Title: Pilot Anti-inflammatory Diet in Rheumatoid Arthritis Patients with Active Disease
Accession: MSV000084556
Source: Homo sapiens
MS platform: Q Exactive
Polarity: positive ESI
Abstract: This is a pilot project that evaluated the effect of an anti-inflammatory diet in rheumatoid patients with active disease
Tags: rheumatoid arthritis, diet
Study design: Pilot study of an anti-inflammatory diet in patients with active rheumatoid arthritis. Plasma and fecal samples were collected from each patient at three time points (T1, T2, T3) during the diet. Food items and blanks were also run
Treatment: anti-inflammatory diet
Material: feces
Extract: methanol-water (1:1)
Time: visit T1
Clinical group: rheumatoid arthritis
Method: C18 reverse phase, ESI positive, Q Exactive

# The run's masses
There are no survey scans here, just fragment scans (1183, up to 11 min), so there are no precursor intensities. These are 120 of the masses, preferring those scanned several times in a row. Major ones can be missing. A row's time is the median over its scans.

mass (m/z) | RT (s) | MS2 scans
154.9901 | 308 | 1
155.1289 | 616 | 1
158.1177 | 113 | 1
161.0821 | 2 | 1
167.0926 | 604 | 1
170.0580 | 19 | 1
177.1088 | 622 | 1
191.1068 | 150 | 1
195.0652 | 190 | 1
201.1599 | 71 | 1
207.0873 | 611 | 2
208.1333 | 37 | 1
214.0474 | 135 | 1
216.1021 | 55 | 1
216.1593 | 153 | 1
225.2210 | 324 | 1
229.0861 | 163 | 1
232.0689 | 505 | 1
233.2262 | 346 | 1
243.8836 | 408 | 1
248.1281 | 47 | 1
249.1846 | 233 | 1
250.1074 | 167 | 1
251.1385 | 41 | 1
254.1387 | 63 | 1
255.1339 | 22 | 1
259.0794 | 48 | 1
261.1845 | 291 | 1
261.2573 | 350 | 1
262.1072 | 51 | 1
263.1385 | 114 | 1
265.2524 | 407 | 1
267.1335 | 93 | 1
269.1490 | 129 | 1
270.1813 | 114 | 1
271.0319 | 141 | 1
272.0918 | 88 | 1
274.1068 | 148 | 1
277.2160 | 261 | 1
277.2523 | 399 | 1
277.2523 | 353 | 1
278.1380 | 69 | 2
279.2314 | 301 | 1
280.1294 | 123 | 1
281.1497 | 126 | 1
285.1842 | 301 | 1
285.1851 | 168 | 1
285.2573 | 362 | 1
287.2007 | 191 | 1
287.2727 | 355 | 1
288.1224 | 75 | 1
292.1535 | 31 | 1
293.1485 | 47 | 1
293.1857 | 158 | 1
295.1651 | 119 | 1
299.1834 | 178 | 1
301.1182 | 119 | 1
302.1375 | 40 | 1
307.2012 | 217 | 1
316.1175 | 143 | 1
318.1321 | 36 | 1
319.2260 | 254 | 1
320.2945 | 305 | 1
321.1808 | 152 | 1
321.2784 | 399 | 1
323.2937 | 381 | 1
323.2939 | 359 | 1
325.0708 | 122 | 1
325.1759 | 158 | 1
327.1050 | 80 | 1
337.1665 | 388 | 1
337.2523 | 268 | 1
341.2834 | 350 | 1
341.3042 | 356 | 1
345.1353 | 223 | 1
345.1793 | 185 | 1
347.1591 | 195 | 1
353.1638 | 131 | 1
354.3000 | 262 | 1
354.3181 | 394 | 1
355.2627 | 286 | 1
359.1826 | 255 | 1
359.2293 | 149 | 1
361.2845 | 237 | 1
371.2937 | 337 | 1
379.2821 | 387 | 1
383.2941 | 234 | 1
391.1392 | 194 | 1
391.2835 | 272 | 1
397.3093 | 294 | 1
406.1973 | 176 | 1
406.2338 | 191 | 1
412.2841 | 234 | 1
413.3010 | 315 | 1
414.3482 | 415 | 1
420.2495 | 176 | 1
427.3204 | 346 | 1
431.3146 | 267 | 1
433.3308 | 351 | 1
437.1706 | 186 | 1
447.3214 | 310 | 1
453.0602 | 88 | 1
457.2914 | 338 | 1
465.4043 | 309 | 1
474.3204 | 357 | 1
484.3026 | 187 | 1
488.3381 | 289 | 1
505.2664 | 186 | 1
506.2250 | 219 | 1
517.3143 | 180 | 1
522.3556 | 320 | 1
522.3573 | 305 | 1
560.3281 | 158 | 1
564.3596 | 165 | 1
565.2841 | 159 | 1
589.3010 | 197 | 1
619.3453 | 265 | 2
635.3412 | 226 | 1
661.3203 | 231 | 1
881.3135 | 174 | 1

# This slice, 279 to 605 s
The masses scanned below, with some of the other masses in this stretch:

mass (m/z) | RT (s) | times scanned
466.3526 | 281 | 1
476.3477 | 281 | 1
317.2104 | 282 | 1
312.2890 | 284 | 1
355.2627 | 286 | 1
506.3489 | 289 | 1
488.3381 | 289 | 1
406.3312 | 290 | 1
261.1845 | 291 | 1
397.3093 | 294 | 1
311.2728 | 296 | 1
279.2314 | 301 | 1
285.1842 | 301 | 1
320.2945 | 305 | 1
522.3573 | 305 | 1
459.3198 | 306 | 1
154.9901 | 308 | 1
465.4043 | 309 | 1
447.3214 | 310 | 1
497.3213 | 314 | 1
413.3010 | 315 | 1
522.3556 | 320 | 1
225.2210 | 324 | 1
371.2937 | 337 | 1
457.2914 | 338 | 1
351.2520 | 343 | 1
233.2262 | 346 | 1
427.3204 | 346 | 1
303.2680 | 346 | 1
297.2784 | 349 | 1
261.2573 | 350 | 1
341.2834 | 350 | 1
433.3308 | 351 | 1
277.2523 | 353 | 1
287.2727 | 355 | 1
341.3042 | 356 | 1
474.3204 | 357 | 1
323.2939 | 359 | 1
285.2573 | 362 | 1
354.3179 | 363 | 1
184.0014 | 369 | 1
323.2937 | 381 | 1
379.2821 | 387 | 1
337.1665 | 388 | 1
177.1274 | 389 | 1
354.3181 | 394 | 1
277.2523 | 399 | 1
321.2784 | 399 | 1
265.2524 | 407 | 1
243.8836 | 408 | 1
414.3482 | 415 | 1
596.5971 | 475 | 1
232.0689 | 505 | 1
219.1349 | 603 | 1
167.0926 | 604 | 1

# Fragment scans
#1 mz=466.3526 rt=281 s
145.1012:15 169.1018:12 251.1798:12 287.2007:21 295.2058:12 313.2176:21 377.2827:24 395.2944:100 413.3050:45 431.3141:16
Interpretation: C27H48NO5+; most likely C27H44O5 as [M+NH4]+. No structure assigned. Likely class: Steroids and steroid derivatives.
Peaks: 145.1012 C11H13+; 169.1018 C13H13+; 251.1798 C19H23+; 395.2944 C27H39O2+; 413.3050 C27H41O3+
Candidates for C27H44O5 [M+NH4]+, with the chance of each: 3alpha,12alpha-Dihydroxy-7-oxo-5beta-cholestan-26-oic acid, CC(CCCC(C)C1CCC2C3C(=O)CC4CC(O)CCC4(C)C3CC(O)C12C)C(=O)O 15%; CC1(C)CCC(C(C)(O)C2CCC3(O)C4=CCC5CC(O)C(O)CC5(C)C4CCC23C)O1 4%; none of these 81%

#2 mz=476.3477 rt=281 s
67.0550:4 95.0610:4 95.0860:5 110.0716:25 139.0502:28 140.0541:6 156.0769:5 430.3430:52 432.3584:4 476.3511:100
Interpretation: The ion is C27H46N3O4+.
Peaks: 67.0550 C5H7+; 95.0610 C5H7N2+; 95.0860 C7H11+; 110.0716 C5H8N3+; 139.0502 C6H7N2O2+; 156.0769 C6H10N3O2+; 430.3430 C26H44N3O2+; 432.3584 C26H46N3O2+; 476.3511 C27H46N3O4+ precursor

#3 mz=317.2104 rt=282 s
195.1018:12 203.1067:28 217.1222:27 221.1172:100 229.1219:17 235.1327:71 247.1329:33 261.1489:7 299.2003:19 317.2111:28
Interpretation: The ion is C20H29O3+. Likely class: Prenol lipids.
Peaks: 195.1018 C11H15O3+; 203.1067 C13H15O2+; 217.1222 C14H17O2+; 221.1172 C13H17O3+; 229.1219 C15H17O2+; 235.1327 C14H19O3+; 247.1329 C15H19O3+; 261.1489 C16H21O3+; 299.2003 C20H27O2+; 317.2111 C20H29O3+ precursor

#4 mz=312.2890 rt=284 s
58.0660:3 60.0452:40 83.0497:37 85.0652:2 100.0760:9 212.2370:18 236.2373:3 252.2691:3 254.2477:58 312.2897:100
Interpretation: The ion is C19H38NO2+.
Peaks: 58.0660 C3H8N+; 60.0452 C2H6NO+; 83.0497 C5H7O+; 85.0652 C5H9O+; 100.0760 C5H10NO+; 212.2370 C14H30N+; 236.2373 C16H30N+; 252.2691 C17H34N+; 254.2477 C16H32NO+; 312.2897 C19H38NO2+ precursor

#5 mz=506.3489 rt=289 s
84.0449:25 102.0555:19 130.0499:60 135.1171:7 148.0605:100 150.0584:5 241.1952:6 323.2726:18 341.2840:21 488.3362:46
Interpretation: [M+H]+ of C29H47NO6; a weak lead is glutamylolithocholic acid, CC(CCC(=O)NC(CCC(=O)O)C(=O)O)C1CCC2C3CCC4CC(O)CCC4(C)C3CCC12C or something close to it. Likely class: Steroids and steroid derivatives.
Peaks: 84.0449 C4H6NO+; 102.0555 C4H8NO2+; 130.0499 C5H8NO3+; 135.1171 C10H15+; 148.0605 C5H10NO4+; 241.1952 C18H25+; 341.2840 C24H37O+; 488.3362 C29H46NO5+
Candidates for C29H47NO6 [M+H]+, with the chance of each: glutamylolithocholic acid, CC(CCC(=O)NC(CCC(=O)O)C(=O)O)C1CCC2C3CCC4CC(O)CCC4(C)C3CCC12C 26%; none of these 74%

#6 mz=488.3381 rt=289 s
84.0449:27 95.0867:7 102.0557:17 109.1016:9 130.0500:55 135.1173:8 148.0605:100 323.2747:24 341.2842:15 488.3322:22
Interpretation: Elutes with scan 5, and together they fit one molecule, C29H47NO6, as [M+H]+ there and [M+H-H2O]+ here. That would make the ion C29H46NO5+.
Peaks: 84.0449 C4H6NO+; 95.0867 C7H11+; 102.0557 C4H8NO2+; 109.1016 C8H13+; 130.0500 C5H8NO3+; 135.1173 C10H15+; 148.0605 C5H10NO4+; 323.2747 C24H35+; 341.2842 C24H37O+; 488.3322 C29H46NO5+ precursor

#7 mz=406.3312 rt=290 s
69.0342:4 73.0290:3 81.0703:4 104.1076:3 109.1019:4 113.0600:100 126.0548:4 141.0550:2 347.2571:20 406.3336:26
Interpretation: C25H44NO3+; most likely C25H44NO3 as [M]+. No structure assigned.
Peaks: 69.0342 C4H5O+; 81.0703 C6H9+; 113.0600 C6H9O2+; 406.3336 C25H44NO3+ precursor

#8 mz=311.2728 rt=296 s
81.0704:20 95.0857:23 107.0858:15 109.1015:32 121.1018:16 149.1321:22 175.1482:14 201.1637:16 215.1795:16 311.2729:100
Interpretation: Low-mass fragments fit 121.1018 C9H13+, 109.1015 C8H13+, 107.0858 C8H11+, 95.0857 C7H11+, 81.0704 C6H9+. Formula: undetermined. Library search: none.

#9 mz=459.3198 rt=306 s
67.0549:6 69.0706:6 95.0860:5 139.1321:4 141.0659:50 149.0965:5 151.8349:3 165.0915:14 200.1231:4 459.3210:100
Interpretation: Low-mass fragments fit 165.0915 C10H13O2+, 149.0965 C10H13O+, 141.0659 C6H9N2O2+, 95.0860 C7H11+, 67.0549 C5H7+. Tentative formulas, best first: C27H43N2O4+, score 0.13. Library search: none.

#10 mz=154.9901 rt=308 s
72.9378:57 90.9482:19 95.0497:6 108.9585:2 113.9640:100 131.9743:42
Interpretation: Likely inorganic or metal-containing ion.

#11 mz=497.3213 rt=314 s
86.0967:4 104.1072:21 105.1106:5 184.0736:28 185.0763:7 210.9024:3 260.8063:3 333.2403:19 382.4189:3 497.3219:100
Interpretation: Low-mass fragments fit 104.1072 C5H14NO+, 86.0967 C5H12N+. Formula: undetermined. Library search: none.

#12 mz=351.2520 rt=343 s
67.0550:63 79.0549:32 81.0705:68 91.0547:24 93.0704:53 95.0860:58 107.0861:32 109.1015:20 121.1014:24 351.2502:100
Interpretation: Low-mass fragments fit 121.1014 C9H13+, 109.1015 C8H13+, 107.0861 C8H11+, 95.0860 C7H11+, 93.0704 C7H9+, 91.0547 C7H7+, 81.0705 C6H9+, 79.0549 C6H7+. Formula: undetermined. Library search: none.

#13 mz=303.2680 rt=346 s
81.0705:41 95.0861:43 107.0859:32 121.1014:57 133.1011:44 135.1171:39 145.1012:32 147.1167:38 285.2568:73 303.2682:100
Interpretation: The ion is C21H35O+.
Peaks: 81.0705 C6H9+; 95.0861 C7H11+; 107.0859 C8H11+; 121.1014 C9H13+; 133.1011 C10H13+; 135.1171 C10H15+; 145.1012 C11H13+; 147.1167 C11H15+; 303.2682 C21H35O+ precursor

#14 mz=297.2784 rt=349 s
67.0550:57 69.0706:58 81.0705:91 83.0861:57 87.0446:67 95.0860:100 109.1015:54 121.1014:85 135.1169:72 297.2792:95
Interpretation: C19H37O2+; most likely C19H36O2 as [M+H]+. No structure assigned.
Peaks: 67.0550 C5H7+; 69.0706 C5H9+; 81.0705 C6H9+; 83.0861 C6H11+; 87.0446 C4H7O2+; 95.0860 C7H11+; 109.1015 C8H13+; 121.1014 C9H13+; 135.1169 C10H15+; 297.2792 C19H37O2+ precursor

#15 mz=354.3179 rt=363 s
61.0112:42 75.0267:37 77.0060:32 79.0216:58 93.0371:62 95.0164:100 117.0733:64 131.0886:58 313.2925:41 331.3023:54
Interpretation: Formula: undetermined. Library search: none.

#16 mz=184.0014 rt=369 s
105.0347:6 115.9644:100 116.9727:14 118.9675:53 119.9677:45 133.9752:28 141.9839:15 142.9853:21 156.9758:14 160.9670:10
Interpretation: Likely inorganic or metal-containing ion.

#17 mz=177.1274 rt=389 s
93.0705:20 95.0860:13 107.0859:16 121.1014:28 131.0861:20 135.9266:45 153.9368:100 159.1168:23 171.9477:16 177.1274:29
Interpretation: The ion is C12H17O+.

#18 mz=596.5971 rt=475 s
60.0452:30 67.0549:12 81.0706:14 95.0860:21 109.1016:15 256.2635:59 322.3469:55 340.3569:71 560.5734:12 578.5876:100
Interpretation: C38H78NO3+; most likely C38H77NO3 as [M+H]+. No structure assigned. Likely class: Sphingolipids.
Peaks: 60.0452 C2H6NO+; 67.0549 C5H7+; 81.0706 C6H9+; 95.0860 C7H11+; 109.1016 C8H13+; 256.2635 C16H34NO+; 322.3469 C22H44N+; 340.3569 C22H46NO+; 578.5876 C38H76NO2+

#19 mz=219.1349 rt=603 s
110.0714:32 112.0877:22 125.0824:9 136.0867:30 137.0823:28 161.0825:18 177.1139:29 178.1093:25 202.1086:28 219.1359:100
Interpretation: Tentative composition C10H15N6+.
Peaks: 110.0714 C5H8N3+; 112.0877 C5H10N3+; 125.0824 C5H9N4+; 136.0867 C7H10N3+; 137.0823 C6H9N4+; 161.0825 C8H9N4+; 178.1093 C8H12N5+; 202.1086 C10H12N5+; 219.1359 C10H15N6+ precursor

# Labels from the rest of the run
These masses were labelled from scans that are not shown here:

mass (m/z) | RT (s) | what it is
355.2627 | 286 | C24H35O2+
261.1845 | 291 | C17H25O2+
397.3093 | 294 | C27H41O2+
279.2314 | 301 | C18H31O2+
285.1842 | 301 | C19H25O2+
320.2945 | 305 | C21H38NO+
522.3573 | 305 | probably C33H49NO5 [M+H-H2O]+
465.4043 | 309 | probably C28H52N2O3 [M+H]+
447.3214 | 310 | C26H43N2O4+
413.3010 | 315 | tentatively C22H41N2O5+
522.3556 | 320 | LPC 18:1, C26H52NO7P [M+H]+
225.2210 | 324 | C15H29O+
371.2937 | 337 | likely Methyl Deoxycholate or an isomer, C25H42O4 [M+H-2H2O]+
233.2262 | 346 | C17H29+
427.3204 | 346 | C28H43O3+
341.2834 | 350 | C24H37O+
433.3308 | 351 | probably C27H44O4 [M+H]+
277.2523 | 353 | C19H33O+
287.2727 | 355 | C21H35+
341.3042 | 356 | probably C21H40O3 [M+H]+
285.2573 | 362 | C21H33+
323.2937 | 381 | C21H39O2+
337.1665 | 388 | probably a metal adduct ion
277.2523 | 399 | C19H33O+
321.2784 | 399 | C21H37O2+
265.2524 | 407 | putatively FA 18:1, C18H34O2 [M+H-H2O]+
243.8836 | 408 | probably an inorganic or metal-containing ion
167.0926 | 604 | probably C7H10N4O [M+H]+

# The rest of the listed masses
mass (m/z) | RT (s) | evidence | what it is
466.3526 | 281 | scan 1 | probably C27H44O5 [M+NH4]+
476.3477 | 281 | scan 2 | C27H46N3O4+
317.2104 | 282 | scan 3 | C20H29O3+
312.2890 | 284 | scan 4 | C19H38NO2+
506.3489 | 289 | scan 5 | tentatively glutamylolithocholic acid or an isomer, C29H47NO6 [M+H]+
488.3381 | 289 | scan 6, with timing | probably [M+H-H2O]+ of the molecule that gives 506.3489 (tentatively glutamylolithocholic acid or an isomer)
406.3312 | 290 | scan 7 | probably C25H44NO3 [M]+
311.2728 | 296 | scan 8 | no label
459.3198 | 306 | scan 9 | no label
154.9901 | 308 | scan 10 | probably an inorganic or metal-containing ion
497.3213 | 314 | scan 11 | no label
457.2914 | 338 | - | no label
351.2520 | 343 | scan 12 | no label
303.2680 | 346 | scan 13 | C21H35O+
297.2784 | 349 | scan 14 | probably C19H36O2 [M+H]+
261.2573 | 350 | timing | probably [M+H-2H2O]+ of the molecule that gives 297.2784 (C19H36O2)
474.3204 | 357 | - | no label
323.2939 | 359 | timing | probably [M+H-H2O]+ of the molecule that gives 341.3042 (C21H40O3)
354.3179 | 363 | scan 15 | no label
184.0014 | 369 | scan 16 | probably an inorganic or metal-containing ion
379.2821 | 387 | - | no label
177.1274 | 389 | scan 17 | probably C12H17O+
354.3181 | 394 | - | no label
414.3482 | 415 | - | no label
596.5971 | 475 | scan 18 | probably C38H77NO3 [M+H]+
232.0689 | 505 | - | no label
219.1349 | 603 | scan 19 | tentatively C10H15N6+

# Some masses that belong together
- At 289 s, 2 masses probably come from one molecule, tentatively glutamylolithocholic acid or an isomer (C29H47NO6): 506.3489 [M+H]+ and 488.3381 [M+H-H2O]+.
- At 349 s, 2 masses probably come from one molecule, C19H36O2: 297.2784 [M+H]+ and 261.2573 [M+H-2H2O]+.
- At 356 s, 2 masses probably come from one molecule, C21H40O3: 341.3042 [M+H]+ and 323.2939 [M+H-H2O]+.